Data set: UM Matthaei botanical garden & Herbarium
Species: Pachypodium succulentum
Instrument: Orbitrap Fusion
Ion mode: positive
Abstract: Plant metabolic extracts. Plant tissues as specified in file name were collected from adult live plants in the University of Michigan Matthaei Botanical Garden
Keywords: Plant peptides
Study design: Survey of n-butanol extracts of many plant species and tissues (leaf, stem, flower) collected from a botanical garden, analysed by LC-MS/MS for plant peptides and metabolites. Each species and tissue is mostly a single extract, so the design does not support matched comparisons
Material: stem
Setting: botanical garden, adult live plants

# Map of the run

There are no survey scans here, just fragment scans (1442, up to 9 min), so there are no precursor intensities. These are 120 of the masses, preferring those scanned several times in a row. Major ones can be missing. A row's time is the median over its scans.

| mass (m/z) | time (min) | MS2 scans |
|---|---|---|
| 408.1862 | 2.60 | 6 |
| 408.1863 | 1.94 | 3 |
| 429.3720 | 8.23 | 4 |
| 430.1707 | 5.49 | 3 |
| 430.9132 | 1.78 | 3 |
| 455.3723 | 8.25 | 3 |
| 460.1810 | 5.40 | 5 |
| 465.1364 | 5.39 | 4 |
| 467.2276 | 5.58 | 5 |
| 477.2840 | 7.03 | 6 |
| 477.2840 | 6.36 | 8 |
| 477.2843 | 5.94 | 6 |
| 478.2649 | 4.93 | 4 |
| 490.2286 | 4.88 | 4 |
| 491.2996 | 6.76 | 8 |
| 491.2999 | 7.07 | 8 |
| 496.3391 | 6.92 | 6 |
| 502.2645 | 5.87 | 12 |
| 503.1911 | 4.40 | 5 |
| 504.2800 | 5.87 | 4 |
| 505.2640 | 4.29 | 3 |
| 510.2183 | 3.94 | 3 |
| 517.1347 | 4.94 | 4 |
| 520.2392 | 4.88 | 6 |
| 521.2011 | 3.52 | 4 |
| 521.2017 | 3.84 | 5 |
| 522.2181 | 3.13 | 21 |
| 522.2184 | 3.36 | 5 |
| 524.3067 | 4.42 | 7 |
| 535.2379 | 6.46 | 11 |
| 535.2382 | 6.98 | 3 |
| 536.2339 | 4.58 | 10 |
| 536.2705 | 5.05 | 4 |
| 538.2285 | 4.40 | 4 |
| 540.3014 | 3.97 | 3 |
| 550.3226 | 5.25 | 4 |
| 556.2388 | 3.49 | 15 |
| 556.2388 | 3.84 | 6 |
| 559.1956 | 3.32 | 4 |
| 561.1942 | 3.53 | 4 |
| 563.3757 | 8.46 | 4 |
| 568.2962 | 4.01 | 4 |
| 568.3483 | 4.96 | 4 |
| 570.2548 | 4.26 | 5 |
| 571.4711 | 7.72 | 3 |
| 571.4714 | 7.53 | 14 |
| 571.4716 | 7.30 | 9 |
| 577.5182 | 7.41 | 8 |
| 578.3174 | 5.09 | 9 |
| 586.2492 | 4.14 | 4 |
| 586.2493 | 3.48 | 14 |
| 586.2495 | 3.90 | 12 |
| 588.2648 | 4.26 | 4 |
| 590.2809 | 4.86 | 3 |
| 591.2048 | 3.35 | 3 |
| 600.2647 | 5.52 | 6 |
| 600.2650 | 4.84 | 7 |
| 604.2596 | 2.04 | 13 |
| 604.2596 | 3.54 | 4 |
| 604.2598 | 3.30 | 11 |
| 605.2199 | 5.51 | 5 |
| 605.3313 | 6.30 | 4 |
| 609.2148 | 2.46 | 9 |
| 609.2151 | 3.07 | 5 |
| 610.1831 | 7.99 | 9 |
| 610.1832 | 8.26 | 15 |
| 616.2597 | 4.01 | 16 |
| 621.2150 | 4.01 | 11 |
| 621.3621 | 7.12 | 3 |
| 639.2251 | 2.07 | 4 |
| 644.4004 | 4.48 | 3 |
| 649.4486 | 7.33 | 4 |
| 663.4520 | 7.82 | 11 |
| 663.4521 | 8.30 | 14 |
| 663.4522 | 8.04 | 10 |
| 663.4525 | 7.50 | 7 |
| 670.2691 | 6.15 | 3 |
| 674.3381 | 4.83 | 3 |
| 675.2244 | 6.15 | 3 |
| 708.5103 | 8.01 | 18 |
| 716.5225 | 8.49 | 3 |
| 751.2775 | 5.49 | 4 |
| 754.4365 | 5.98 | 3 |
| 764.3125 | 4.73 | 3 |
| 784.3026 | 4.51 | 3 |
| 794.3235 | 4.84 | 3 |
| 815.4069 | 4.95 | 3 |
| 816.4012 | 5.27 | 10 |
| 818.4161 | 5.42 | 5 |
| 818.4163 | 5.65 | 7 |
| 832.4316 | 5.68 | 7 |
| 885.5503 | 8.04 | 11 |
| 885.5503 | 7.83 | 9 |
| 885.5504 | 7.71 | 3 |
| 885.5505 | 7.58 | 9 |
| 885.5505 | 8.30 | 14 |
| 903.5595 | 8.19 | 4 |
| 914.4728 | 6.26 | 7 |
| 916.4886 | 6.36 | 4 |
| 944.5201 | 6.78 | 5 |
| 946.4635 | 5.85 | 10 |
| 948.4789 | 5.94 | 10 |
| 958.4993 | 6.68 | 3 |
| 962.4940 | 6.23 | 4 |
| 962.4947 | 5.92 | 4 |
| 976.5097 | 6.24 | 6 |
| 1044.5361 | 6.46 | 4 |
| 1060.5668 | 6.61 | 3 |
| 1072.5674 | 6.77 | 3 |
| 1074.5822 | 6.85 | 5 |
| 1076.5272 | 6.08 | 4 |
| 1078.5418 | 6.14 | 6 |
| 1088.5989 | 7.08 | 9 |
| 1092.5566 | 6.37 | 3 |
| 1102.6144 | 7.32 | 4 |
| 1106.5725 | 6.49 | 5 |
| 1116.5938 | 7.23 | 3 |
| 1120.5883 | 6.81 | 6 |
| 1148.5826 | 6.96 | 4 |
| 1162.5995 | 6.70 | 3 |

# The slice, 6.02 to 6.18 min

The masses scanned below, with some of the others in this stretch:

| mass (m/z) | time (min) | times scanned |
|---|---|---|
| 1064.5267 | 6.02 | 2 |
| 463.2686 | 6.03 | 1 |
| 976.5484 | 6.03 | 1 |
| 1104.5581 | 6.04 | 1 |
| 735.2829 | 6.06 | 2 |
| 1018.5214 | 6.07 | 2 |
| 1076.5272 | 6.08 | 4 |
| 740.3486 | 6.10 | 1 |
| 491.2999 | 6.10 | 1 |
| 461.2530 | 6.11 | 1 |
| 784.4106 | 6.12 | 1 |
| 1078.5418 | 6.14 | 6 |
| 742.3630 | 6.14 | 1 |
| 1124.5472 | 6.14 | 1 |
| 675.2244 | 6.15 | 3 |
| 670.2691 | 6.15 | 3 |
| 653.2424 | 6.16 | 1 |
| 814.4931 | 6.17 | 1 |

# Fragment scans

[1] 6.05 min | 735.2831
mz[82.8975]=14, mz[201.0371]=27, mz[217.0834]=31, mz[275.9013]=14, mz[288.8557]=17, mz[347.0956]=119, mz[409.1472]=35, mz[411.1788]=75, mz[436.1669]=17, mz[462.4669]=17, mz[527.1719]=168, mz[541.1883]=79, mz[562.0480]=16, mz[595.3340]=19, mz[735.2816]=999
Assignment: Likely formula C34H48O16 ([M+Na]+, ion C34H48NaO16+). (p = 0.97).
Peak formulas, by exact mass:
- m/z 201.0371 C6H10NaO6+
- m/z 217.0834 C11H14NaO3+
- m/z 527.1719 C22H32NaO13+
- m/z 541.1883 C23H34NaO13+
- m/z 735.2816 precursor

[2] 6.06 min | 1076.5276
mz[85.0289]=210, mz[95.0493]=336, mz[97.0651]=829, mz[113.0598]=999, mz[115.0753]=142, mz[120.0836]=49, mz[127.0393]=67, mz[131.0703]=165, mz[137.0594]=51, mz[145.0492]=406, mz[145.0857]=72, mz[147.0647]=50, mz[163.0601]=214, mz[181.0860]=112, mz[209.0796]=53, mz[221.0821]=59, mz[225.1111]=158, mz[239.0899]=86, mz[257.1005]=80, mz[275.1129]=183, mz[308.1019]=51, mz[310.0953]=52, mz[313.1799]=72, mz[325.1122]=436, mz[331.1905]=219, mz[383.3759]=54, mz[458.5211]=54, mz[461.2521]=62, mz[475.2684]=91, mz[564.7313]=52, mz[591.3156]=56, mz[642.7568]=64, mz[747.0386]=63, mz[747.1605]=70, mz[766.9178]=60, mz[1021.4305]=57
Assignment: Likely formula C51H78O23 ([M+NH4]+, ion C51H82NO23+). (p = 0.98). Class: Organooxygen compounds.
Peak formulas, by exact mass:
- m/z 85.0289 C4H5O2+
- m/z 95.0493 C6H7O+
- m/z 97.0651 C6H9O+
- m/z 113.0598 C6H9O2+
- m/z 115.0753 C6H11O2+
- m/z 127.0393 C6H7O3+
- m/z 131.0703 C6H11O3+
- m/z 137.0594 C8H9O2+
- m/z 145.0857 C7H13O3+
- m/z 147.0647 C6H11O4+
- m/z 163.0601 C6H11O5+
- m/z 181.0860 C10H13O3+
- m/z 225.1111 C12H17O4+
- m/z 275.1129 C12H19O7+
- m/z 313.1799 C20H25O3+
- m/z 325.1122 C12H21O10+
- m/z 331.1905 C20H27O4+
- m/z 461.2521 C26H37O7+
- m/z 475.2684 C27H39O7+

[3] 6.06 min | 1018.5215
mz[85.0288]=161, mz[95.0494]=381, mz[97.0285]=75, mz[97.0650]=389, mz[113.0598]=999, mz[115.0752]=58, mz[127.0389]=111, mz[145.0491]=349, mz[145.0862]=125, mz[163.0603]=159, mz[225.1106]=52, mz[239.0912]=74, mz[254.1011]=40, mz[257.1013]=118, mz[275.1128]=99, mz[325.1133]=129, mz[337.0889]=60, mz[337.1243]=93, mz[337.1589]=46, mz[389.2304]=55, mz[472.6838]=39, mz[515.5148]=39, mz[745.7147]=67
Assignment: Likely formula C49H76O21 ([M+NH4]+, ion C49H80NO21+). (p = 0.97). Class: Steroids and steroid derivatives.
Peak formulas, by exact mass:
- m/z 85.0288 C4H5O2+
- m/z 95.0494 C6H7O+
- m/z 97.0285 C5H5O2+
- m/z 97.0650 C6H9O+
- m/z 113.0598 C6H9O2+
- m/z 115.0752 C6H11O2+
- m/z 127.0389 C6H7O3+
- m/z 145.0862 C7H13O3+
- m/z 163.0603 C6H11O5+
- m/z 239.0912 C12H15O5+
- m/z 254.1011 C12H16NO5+
- m/z 257.1013 C12H17O6+
- m/z 275.1128 C12H19O7+
- m/z 325.1133 C12H21O10+
- m/z 337.1589 C25H21O+
- m/z 389.2304 C23H33O5+

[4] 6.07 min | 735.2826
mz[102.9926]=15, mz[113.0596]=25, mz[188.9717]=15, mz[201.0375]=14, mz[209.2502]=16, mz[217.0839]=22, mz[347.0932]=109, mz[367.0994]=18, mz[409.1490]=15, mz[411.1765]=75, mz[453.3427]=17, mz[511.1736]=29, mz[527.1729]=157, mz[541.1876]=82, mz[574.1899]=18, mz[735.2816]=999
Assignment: Likely formula C34H48O16 ([M+Na]+, ion C34H48NaO16+). (p = 0.95).
Peak formulas, by exact mass:
- m/z 113.0596 C6H9O2+
- m/z 201.0375 C6H10NaO6+
- m/z 217.0839 C11H14NaO3+
- m/z 347.0932 C12H20NaO10+
- m/z 367.0994 C15H20NaO9+
- m/z 409.1490 C20H25O9+
- m/z 411.1765 C22H28NaO6+
- m/z 527.1729 C22H32NaO13+
- m/z 541.1876 C23H34NaO13+
- m/z 574.1899 C25H34O15+•
- m/z 735.2816 precursor

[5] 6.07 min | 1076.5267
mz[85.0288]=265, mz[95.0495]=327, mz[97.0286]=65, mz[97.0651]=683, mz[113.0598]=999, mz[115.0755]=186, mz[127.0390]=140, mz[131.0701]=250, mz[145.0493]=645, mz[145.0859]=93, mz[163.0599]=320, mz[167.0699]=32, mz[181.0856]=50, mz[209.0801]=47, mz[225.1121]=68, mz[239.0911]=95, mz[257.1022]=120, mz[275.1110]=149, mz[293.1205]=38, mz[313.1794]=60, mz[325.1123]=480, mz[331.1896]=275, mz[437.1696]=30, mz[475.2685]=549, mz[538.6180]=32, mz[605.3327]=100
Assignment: Likely formula C51H78O23 ([M+NH4]+, ion C51H82NO23+). (p = 1.00).
Peak formulas, by exact mass:
- m/z 85.0288 C4H5O2+
- m/z 95.0495 C6H7O+
- m/z 97.0286 C5H5O2+
- m/z 97.0651 C6H9O+
- m/z 113.0598 C6H9O2+
- m/z 115.0755 C6H11O2+
- m/z 127.0390 C6H7O3+
- m/z 131.0701 C6H11O3+
- m/z 145.0859 C7H13O3+
- m/z 163.0599 C6H11O5+
- m/z 181.0856 C10H13O3+
- m/z 209.0801 C11H13O4+
- m/z 225.1121 C12H17O4+
- m/z 239.0911 C12H15O5+
- m/z 257.1022 C12H17O6+
- m/z 275.1110 C12H19O7+
- m/z 313.1794 C20H25O3+
- m/z 325.1123 C12H21O10+
- m/z 331.1896 C20H27O4+
- m/z 475.2685 C27H39O7+
- m/z 605.3327 C33H49O10+

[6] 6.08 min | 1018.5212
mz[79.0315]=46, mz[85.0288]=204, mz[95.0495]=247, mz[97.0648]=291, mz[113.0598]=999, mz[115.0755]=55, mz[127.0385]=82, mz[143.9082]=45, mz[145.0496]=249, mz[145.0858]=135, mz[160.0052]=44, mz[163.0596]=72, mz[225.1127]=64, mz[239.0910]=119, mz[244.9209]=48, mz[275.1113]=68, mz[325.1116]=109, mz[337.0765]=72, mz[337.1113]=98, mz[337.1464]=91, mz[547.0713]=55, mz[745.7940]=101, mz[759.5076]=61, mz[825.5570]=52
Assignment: Likely formula C49H76O21 ([M+NH4]+, ion C49H80NO21+). (p = 0.97). Class: Steroids and steroid derivatives.
Peak formulas, by exact mass:
- m/z 85.0288 C4H5O2+
- m/z 95.0495 C6H7O+
- m/z 97.0648 C6H9O+
- m/z 113.0598 C6H9O2+
- m/z 115.0755 C6H11O2+
- m/z 127.0385 C6H7O3+
- m/z 145.0858 C7H13O3+
- m/z 163.0596 C6H11O5+
- m/z 225.1127 C12H17O4+
- m/z 239.0910 C12H15O5+
- m/z 275.1113 C12H19O7+
- m/z 325.1116 C12H21O10+
- m/z 337.0765 C12H17O11+
- m/z 337.1113 C13H21O10+

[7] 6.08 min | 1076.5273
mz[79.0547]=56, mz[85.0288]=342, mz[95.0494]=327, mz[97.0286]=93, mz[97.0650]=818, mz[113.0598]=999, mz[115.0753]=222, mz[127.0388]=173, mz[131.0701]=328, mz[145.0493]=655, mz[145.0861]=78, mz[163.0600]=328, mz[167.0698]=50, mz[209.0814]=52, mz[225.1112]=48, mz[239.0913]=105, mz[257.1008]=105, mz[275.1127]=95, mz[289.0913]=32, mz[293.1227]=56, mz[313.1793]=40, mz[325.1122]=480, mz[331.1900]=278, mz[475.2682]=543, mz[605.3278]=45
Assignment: Likely formula C51H78O23 ([M+NH4]+, ion C51H82NO23+). (p = 1.00). Class: Organooxygen compounds.
Peak formulas, by exact mass:
- m/z 79.0547 C6H7+
- m/z 85.0288 C4H5O2+
- m/z 95.0494 C6H7O+
- m/z 97.0286 C5H5O2+
- m/z 97.0650 C6H9O+
- m/z 113.0598 C6H9O2+
- m/z 115.0753 C6H11O2+
- m/z 127.0388 C6H7O3+
- m/z 131.0701 C6H11O3+
- m/z 145.0861 C7H13O3+
- m/z 163.0600 C6H11O5+
- m/z 167.0698 C9H11O3+
- m/z 209.0814 C11H13O4+
- m/z 225.1112 C12H17O4+
- m/z 239.0913 C12H15O5+
- m/z 257.1008 C12H17O6+
- m/z 275.1127 C12H19O7+
- m/z 293.1227 C12H21O8+
- m/z 325.1122 C12H21O10+
- m/z 331.1900 C20H27O4+
- m/z 475.2682 C27H39O7+

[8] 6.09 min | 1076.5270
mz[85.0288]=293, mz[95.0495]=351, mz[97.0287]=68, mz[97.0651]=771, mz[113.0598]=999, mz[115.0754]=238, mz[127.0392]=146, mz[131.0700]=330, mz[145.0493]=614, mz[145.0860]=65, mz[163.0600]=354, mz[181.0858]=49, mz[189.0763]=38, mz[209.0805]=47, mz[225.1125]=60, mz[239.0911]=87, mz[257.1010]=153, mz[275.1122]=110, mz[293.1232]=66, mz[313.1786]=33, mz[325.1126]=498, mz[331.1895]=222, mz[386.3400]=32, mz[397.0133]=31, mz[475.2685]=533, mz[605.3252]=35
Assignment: Likely formula C51H78O23 ([M+NH4]+, ion C51H82NO23+). (p = 1.00). Class: Organooxygen compounds.
Peak formulas, by exact mass:
- m/z 85.0288 C4H5O2+
- m/z 95.0495 C6H7O+
- m/z 97.0287 C5H5O2+
- m/z 97.0651 C6H9O+
- m/z 113.0598 C6H9O2+
- m/z 115.0754 C6H11O2+
- m/z 127.0392 C6H7O3+
- m/z 131.0700 C6H11O3+
- m/z 145.0860 C7H13O3+
- m/z 163.0600 C6H11O5+
- m/z 181.0858 C10H13O3+
- m/z 209.0805 C11H13O4+
- m/z 225.1125 C12H17O4+
- m/z 239.0911 C12H15O5+
- m/z 257.1010 C12H17O6+
- m/z 275.1122 C12H19O7+
- m/z 293.1232 C12H21O8+
- m/z 325.1126 C12H21O10+
- m/z 331.1895 C20H27O4+
- m/z 475.2685 C27H39O7+

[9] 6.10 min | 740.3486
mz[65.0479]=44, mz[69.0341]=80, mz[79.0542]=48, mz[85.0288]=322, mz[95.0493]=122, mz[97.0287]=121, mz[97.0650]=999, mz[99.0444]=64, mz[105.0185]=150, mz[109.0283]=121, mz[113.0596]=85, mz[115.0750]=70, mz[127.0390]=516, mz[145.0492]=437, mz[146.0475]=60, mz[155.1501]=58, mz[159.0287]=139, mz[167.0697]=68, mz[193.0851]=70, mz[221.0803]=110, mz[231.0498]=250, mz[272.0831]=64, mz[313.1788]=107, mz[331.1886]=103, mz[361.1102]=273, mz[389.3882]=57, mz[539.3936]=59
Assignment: Ion formula C36H54NO15+; adduct and structure open. (p = 0.99).
Peak formulas, by exact mass:
- m/z 69.0341 C4H5O+
- m/z 79.0542 C6H7+
- m/z 85.0288 C4H5O2+
- m/z 95.0493 C6H7O+
- m/z 97.0287 C5H5O2+
- m/z 97.0650 C6H9O+
- m/z 99.0444 C5H7O2+
- m/z 105.0185 C3H5O4+
- m/z 109.0283 C6H5O2+
- m/z 113.0596 C6H9O2+
- m/z 115.0750 C6H11O2+
- m/z 127.0390 C6H7O3+
- m/z 159.0287 C6H7O5+
- m/z 167.0697 C9H11O3+
- m/z 193.0851 C11H13O3+
- m/z 221.0803 C12H13O4+
- m/z 231.0498 C9H11O7+
- m/z 313.1788 C20H25O3+
- m/z 331.1886 C20H27O4+
- m/z 361.1102 C25H15NO2+•

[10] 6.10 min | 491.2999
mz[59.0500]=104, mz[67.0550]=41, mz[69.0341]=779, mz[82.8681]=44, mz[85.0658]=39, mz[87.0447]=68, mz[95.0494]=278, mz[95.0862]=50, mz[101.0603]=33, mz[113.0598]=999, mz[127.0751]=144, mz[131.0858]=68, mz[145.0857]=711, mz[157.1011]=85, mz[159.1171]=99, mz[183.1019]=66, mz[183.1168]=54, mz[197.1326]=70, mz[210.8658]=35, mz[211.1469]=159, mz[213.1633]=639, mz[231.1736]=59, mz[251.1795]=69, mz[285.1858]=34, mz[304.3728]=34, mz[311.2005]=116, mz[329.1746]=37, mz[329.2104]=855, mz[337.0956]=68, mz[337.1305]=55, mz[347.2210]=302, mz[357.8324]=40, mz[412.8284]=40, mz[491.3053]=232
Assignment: Ion formula C28H43O7+; adduct and structure open. (p = 1.00).
Peak formulas, by exact mass:
- m/z 59.0500 C3H7O+
- m/z 67.0550 C5H7+
- m/z 69.0341 C4H5O+
- m/z 87.0447 C4H7O2+
- m/z 95.0494 C6H7O+
- m/z 95.0862 C7H11+
- m/z 113.0598 C6H9O2+
- m/z 127.0751 C7H11O2+
- m/z 131.0858 C10H11+
- m/z 145.0857 C7H13O3+
- m/z 157.1011 C12H13+
- m/z 159.1171 C12H15+
- m/z 183.1019 C10H15O3+
- m/z 183.1168 C14H15+
- m/z 197.1326 C15H17+
- m/z 213.1633 C16H21+
- m/z 231.1736 C16H23O+
- m/z 251.1795 C19H23+
- m/z 311.2005 C21H27O2+
- m/z 329.2104 C21H29O3+
- m/z 347.2210 C21H31O4+
- m/z 491.3053 precursor
Ranked candidates for C28H42O7 [M+H]+:
- COC1CC(OC2CCC3(C)C(=CCC4C3CCC3(C)C5C6COC43OC5CO6)C2)OC(C)C1O (0.18)
- other (0.82)

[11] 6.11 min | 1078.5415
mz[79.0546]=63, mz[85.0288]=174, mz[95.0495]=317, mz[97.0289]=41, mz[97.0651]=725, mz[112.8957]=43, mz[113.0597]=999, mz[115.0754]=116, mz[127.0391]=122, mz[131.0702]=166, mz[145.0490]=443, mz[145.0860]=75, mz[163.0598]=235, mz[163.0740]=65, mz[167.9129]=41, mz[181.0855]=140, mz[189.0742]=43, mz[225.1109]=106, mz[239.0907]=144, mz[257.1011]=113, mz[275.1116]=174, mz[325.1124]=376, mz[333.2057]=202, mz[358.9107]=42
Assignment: Likely formula C51H80O23 ([M+NH4]+, ion C51H84NO23+). (p = 0.99).
Peak formulas, by exact mass:
- m/z 79.0546 C6H7+
- m/z 85.0288 C4H5O2+
- m/z 95.0495 C6H7O+
- m/z 97.0289 C5H5O2+
- m/z 97.0651 C6H9O+
- m/z 113.0597 C6H9O2+
- m/z 115.0754 C6H11O2+
- m/z 127.0391 C6H7O3+
- m/z 131.0702 C6H11O3+
- m/z 145.0860 C7H13O3+
- m/z 163.0598 C6H11O5+
- m/z 181.0855 C10H13O3+
- m/z 225.1109 C12H17O4+
- m/z 239.0907 C12H15O5+
- m/z 257.1011 C12H17O6+
- m/z 275.1116 C12H19O7+
- m/z 325.1124 C12H21O10+
- m/z 333.2057 C20H29O4+

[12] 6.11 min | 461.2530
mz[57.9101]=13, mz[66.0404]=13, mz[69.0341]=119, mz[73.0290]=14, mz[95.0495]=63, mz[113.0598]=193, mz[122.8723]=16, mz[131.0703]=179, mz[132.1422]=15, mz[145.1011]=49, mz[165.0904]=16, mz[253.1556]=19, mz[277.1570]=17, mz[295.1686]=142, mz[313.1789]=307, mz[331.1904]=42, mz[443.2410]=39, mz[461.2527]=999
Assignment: Ion formula C26H37O7+; adduct and structure open. (p = 0.98).
Peak formulas, by exact mass:
- m/z 69.0341 C4H5O+
- m/z 73.0290 C3H5O2+
- m/z 95.0495 C6H7O+
- m/z 113.0598 C6H9O2+
- m/z 131.0703 C6H11O3+
- m/z 145.1011 C11H13+
- m/z 165.0904 C10H13O2+
- m/z 295.1686 C20H23O2+
- m/z 313.1789 C20H25O3+
- m/z 331.1904 C20H27O4+
- m/z 443.2410 C26H35O6+ loss of H2O
- m/z 461.2527 precursor

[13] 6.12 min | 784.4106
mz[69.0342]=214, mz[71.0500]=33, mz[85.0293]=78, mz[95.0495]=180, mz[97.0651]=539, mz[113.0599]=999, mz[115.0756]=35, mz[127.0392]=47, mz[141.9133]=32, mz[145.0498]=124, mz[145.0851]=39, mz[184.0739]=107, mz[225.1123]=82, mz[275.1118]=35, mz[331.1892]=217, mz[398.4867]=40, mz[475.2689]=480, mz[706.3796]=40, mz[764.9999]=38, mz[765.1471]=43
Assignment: Likely formula C39H58O15 ([M+NH4]+, ion C39H62NO15+). (p = 0.99).
Peak formulas, by exact mass:
- m/z 69.0342 C4H5O+
- m/z 85.0293 C4H5O2+
- m/z 95.0495 C6H7O+
- m/z 97.0651 C6H9O+
- m/z 113.0599 C6H9O2+
- m/z 127.0392 C6H7O3+
- m/z 225.1123 C12H17O4+
- m/z 331.1892 C20H27O4+
- m/z 475.2689 C27H39O7+
- m/z 706.3796 C37H56NO12+ loss of C2H6O3

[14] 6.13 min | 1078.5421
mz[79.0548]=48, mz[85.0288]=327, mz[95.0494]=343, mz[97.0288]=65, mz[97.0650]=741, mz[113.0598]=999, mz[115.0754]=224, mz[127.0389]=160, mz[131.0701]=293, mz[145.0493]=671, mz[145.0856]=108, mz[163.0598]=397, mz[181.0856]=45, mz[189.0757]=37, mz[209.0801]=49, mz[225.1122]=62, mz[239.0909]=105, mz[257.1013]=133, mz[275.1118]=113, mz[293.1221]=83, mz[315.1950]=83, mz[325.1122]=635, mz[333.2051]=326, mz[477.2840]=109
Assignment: Likely formula C51H80O23 ([M+NH4]+, ion C51H84NO23+). (p = 0.99).
Peak formulas, by exact mass:
- m/z 79.0548 C6H7+
- m/z 85.0288 C4H5O2+
- m/z 95.0494 C6H7O+
- m/z 97.0288 C5H5O2+
- m/z 97.0650 C6H9O+
- m/z 113.0598 C6H9O2+
- m/z 115.0754 C6H11O2+
- m/z 127.0389 C6H7O3+
- m/z 131.0701 C6H11O3+
- m/z 145.0856 C7H13O3+
- m/z 163.0598 C6H11O5+
- m/z 181.0856 C10H13O3+
- m/z 209.0801 C11H13O4+
- m/z 225.1122 C12H17O4+
- m/z 239.0909 C12H15O5+
- m/z 257.1013 C12H17O6+
- m/z 275.1118 C12H19O7+
- m/z 293.1221 C12H21O8+
- m/z 315.1950 C20H27O3+
- m/z 325.1122 C12H21O10+
- m/z 333.2051 C20H29O4+
- m/z 477.2840 C27H41O7+

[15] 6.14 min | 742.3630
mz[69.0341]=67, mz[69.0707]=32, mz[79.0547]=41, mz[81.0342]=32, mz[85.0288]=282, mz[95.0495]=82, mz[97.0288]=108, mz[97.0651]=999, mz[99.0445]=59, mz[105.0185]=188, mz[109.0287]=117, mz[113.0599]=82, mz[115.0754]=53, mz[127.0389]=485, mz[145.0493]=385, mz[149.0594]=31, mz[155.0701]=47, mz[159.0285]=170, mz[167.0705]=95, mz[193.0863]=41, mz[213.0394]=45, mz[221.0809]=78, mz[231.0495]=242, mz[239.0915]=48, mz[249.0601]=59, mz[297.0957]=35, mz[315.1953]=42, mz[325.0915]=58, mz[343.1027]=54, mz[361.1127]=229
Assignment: Likely formula C36H52O15 ([M+NH4]+, ion C36H56NO15+). (p = 0.99).
Peak formulas, by exact mass:
- m/z 69.0341 C4H5O+
- m/z 79.0547 C6H7+
- m/z 85.0288 C4H5O2+
- m/z 95.0495 C6H7O+
- m/z 97.0288 C5H5O2+
- m/z 97.0651 C6H9O+
- m/z 99.0445 C5H7O2+
- m/z 105.0185 C3H5O4+
- m/z 109.0287 C6H5O2+
- m/z 113.0599 C6H9O2+
- m/z 115.0754 C6H11O2+
- m/z 127.0389 C6H7O3+
- m/z 155.0701 C8H11O3+
- m/z 159.0285 C6H7O5+
- m/z 167.0705 C9H11O3+
- m/z 193.0863 C11H13O3+
- m/z 213.0394 C9H9O6+
- m/z 221.0809 C12H13O4+
- m/z 231.0495 C9H11O7+
- m/z 239.0915 C12H15O5+
- m/z 249.0601 C9H13O8+
- m/z 315.1953 C20H27O3+
- m/z 325.0915 C15H17O8+
- m/z 343.1027 C15H19O9+
- m/z 361.1127 C15H21O10+

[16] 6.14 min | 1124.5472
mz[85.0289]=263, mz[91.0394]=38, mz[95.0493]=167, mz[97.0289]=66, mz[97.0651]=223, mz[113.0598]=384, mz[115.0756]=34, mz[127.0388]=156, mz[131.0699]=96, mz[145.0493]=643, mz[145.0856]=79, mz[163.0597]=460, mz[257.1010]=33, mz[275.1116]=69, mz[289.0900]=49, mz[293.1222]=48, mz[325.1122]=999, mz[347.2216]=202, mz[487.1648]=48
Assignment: Likely formula C52H82O25 ([M+NH4]+, ion C52H86NO25+). (p = 0.98).
Peak formulas, by exact mass:
- m/z 85.0289 C4H5O2+
- m/z 95.0493 C6H7O+
- m/z 97.0289 C5H5O2+
- m/z 97.0651 C6H9O+
- m/z 113.0598 C6H9O2+
- m/z 127.0388 C6H7O3+
- m/z 131.0699 C6H11O3+
- m/z 145.0856 C7H13O3+
- m/z 163.0597 C6H11O5+
- m/z 275.1116 C12H19O7+
- m/z 293.1222 C12H21O8+
- m/z 325.1122 C12H21O10+
- m/z 347.2216 C21H31O4+
- m/z 487.1648 C18H31O15+

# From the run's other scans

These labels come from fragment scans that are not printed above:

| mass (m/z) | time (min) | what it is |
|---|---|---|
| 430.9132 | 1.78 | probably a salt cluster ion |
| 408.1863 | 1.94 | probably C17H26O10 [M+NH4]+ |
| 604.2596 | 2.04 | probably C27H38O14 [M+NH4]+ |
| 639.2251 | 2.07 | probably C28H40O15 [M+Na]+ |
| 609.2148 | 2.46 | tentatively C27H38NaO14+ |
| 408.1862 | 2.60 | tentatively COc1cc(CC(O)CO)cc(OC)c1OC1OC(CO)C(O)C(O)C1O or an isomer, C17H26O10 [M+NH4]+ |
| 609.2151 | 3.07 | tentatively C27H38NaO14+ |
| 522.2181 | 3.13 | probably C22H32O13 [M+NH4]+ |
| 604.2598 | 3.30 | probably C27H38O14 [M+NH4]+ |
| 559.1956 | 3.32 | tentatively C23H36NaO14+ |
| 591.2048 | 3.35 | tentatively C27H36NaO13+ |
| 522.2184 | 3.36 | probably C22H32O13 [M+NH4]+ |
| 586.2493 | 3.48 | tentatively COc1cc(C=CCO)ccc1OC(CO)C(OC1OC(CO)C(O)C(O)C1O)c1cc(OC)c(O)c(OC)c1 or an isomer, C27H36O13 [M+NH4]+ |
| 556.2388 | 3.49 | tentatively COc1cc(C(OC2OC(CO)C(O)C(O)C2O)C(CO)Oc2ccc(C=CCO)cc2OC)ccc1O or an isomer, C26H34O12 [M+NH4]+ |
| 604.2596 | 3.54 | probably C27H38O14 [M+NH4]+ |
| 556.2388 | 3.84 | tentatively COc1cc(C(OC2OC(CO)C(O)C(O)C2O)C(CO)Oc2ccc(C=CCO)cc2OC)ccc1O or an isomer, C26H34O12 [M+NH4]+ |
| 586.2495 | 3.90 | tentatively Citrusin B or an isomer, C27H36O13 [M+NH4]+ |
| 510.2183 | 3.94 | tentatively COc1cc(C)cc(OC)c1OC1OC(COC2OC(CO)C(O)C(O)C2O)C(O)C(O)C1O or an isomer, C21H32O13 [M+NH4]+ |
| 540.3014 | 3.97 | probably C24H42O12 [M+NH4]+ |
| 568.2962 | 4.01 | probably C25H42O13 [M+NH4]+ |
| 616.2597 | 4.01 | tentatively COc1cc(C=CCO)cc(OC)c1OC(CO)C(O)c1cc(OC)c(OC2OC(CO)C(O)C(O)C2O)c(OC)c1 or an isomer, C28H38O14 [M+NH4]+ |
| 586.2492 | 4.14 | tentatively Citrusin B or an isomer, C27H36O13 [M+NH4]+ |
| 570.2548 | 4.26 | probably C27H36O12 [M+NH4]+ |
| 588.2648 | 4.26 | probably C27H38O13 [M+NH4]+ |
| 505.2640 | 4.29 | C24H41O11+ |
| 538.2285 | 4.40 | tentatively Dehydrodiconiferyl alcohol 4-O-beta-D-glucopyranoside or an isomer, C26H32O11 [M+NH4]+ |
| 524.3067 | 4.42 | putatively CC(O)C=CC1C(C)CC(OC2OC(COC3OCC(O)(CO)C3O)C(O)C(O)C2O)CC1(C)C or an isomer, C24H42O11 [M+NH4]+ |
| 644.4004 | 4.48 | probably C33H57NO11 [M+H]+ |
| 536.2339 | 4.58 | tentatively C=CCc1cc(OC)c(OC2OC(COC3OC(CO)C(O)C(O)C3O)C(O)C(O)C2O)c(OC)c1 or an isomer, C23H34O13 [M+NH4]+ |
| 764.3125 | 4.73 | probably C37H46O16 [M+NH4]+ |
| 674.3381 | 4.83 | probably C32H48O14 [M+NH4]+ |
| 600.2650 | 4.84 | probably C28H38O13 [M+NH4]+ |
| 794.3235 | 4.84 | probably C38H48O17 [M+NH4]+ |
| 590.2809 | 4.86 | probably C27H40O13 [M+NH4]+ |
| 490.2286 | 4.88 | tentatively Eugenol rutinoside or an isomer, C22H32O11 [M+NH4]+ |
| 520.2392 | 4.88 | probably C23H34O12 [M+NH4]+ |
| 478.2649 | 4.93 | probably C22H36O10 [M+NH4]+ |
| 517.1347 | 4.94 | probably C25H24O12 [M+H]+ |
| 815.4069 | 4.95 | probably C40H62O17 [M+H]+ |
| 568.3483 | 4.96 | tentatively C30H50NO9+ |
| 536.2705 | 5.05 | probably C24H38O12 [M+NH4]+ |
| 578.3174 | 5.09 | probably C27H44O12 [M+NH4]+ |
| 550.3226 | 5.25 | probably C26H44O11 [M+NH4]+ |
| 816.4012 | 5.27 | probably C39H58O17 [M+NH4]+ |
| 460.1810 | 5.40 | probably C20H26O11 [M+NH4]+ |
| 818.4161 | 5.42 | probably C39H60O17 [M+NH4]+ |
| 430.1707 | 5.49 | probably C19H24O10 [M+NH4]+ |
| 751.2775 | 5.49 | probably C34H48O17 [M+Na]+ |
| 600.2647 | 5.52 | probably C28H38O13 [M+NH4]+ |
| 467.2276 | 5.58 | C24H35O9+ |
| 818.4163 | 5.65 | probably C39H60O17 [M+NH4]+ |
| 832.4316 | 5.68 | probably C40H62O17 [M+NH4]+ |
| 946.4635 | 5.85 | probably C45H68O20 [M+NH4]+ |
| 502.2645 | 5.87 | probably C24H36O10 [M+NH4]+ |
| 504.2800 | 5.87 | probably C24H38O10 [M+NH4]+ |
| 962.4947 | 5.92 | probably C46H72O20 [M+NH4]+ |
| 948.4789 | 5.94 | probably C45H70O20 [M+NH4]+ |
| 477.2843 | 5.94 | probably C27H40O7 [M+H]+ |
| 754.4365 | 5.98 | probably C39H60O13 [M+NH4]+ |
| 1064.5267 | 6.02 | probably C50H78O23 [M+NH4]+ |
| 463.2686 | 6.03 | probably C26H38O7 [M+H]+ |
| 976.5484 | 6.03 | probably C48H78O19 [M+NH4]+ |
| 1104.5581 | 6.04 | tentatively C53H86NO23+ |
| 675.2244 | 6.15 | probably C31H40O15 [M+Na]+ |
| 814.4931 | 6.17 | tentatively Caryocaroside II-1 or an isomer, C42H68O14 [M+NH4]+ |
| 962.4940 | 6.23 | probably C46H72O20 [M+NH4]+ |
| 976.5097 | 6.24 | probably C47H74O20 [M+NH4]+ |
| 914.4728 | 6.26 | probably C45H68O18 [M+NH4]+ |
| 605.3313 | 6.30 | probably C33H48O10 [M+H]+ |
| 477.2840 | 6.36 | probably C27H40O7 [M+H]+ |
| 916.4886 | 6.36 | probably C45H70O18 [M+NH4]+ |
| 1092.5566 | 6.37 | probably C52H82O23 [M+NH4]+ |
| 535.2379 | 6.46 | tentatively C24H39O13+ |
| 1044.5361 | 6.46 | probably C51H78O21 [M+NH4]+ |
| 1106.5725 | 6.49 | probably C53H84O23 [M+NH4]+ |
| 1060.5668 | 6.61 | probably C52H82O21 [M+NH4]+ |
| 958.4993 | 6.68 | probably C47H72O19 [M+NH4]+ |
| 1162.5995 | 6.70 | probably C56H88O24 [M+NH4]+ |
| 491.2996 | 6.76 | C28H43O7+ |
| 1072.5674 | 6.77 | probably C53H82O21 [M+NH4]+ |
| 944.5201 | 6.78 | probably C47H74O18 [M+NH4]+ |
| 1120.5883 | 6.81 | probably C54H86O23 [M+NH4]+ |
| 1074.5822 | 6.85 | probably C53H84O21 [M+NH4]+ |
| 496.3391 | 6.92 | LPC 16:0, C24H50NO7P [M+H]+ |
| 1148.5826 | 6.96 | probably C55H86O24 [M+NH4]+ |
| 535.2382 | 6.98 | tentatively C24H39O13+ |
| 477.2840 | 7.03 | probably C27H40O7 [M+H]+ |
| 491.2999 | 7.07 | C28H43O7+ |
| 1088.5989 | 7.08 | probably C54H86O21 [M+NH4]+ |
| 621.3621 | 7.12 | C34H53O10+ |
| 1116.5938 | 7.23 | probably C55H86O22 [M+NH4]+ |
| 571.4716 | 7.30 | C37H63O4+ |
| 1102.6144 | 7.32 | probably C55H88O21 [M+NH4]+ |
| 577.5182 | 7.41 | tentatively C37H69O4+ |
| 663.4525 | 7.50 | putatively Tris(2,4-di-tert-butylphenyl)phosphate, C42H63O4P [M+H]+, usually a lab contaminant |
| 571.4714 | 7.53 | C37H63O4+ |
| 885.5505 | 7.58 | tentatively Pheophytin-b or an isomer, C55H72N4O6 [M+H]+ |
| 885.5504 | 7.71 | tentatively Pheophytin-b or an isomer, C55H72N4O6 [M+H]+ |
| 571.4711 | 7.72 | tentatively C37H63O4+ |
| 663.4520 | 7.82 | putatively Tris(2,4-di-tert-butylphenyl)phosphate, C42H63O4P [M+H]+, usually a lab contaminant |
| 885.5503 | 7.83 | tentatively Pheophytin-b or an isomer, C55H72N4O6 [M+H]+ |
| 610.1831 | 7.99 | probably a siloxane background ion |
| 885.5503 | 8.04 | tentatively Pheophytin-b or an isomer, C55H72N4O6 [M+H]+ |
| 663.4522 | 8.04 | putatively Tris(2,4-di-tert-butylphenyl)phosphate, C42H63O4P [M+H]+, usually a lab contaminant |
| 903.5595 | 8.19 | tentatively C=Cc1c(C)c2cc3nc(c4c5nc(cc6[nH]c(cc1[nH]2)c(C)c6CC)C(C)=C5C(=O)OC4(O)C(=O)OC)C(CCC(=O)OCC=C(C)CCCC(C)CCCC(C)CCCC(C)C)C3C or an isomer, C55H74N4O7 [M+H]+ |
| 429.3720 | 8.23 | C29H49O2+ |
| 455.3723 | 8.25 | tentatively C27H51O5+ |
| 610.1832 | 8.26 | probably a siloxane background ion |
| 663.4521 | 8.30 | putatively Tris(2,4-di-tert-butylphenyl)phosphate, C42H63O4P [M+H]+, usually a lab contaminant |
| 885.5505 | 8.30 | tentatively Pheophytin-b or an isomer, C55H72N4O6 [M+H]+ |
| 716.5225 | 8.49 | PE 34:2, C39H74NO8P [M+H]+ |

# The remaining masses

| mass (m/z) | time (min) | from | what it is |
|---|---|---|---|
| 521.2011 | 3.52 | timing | probably [M+H-H2O]+ of the molecule that gives 556.2388 (C26H34O12) |
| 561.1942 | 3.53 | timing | probably [M+Na]+ of the molecule that gives 556.2388 (C26H34O12) |
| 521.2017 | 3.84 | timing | probably [M+H-H2O]+ of the molecule that gives 556.2388 (C26H34O12) |
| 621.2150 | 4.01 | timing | probably [M+Na]+ of the molecule that gives 616.2597 (C28H38O14) |
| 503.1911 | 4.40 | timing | probably [M+H-H2O]+ of the molecule that gives 538.2285 (C26H32O11) |
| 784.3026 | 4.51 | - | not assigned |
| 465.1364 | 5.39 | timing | probably [M+Na]+ of the molecule that gives 460.1810 (C20H26O11) |
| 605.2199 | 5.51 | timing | probably [M+Na]+ of the molecule that gives 600.2647 (C28H38O13) |
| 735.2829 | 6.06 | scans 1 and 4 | probably C34H48O16 [M+Na]+ |
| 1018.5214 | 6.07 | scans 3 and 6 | probably C49H76O21 [M+NH4]+ |
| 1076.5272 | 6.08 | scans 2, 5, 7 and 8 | probably C51H78O23 [M+NH4]+ |
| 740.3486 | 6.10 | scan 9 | C36H54NO15+ |
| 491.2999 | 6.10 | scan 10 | C28H43O7+ |
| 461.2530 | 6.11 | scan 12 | C26H37O7+ |
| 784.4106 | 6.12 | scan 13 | probably C39H58O15 [M+NH4]+ |
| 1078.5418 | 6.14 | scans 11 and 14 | probably C51H80O23 [M+NH4]+ |
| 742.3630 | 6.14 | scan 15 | probably C36H52O15 [M+NH4]+ |
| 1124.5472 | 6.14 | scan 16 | probably C52H82O25 [M+NH4]+ |
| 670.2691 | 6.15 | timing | probably [M+NH4]+ of the molecule that gives 675.2244 (C31H40O15) |
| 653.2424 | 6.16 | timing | probably [M+H]+ of the molecule that gives 675.2244 (C31H40O15) |
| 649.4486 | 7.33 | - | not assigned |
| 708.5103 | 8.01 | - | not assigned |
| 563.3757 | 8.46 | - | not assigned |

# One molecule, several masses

- At 3.49 min, 3 masses probably come from one molecule, tentatively COc1cc(C(OC2OC(CO)C(O)C(O)C2O)C(CO)Oc2ccc(C=CCO)cc2OC)ccc1O or an isomer (C26H34O12): 556.2388 [M+NH4]+, 561.1942 [M+Na]+ and 521.2011 [M+H-H2O]+.
- At 3.84 min, 2 masses probably come from one molecule, tentatively COc1cc(C(OC2OC(CO)C(O)C(O)C2O)C(CO)Oc2ccc(C=CCO)cc2OC)ccc1O or an isomer (C26H34O12): 556.2388 [M+NH4]+ and 521.2017 [M+H-H2O]+.
- At 4.01 min, 2 masses probably come from one molecule, tentatively COc1cc(C=CCO)cc(OC)c1OC(CO)C(O)c1cc(OC)c(OC2OC(CO)C(O)C(O)C2O)c(OC)c1 or an isomer (C28H38O14): 616.2597 [M+NH4]+ and 621.2150 [M+Na]+.
- At 4.40 min, 2 masses probably come from one molecule, tentatively Dehydrodiconiferyl alcohol 4-O-beta-D-glucopyranoside or an isomer (C26H32O11): 538.2285 [M+NH4]+ and 503.1911 [M+H-H2O]+.
- At 5.40 min, 2 masses probably come from one molecule, C20H26O11: 460.1810 [M+NH4]+ and 465.1364 [M+Na]+.
- At 5.52 min, 2 masses probably come from one molecule, C28H38O13: 600.2647 [M+NH4]+ and 605.2199 [M+Na]+.
- At 6.15 min, 3 masses probably come from one molecule, C31H40O15: 675.2244 [M+Na]+, 653.2424 [M+H]+ and 670.2691 [M+NH4]+.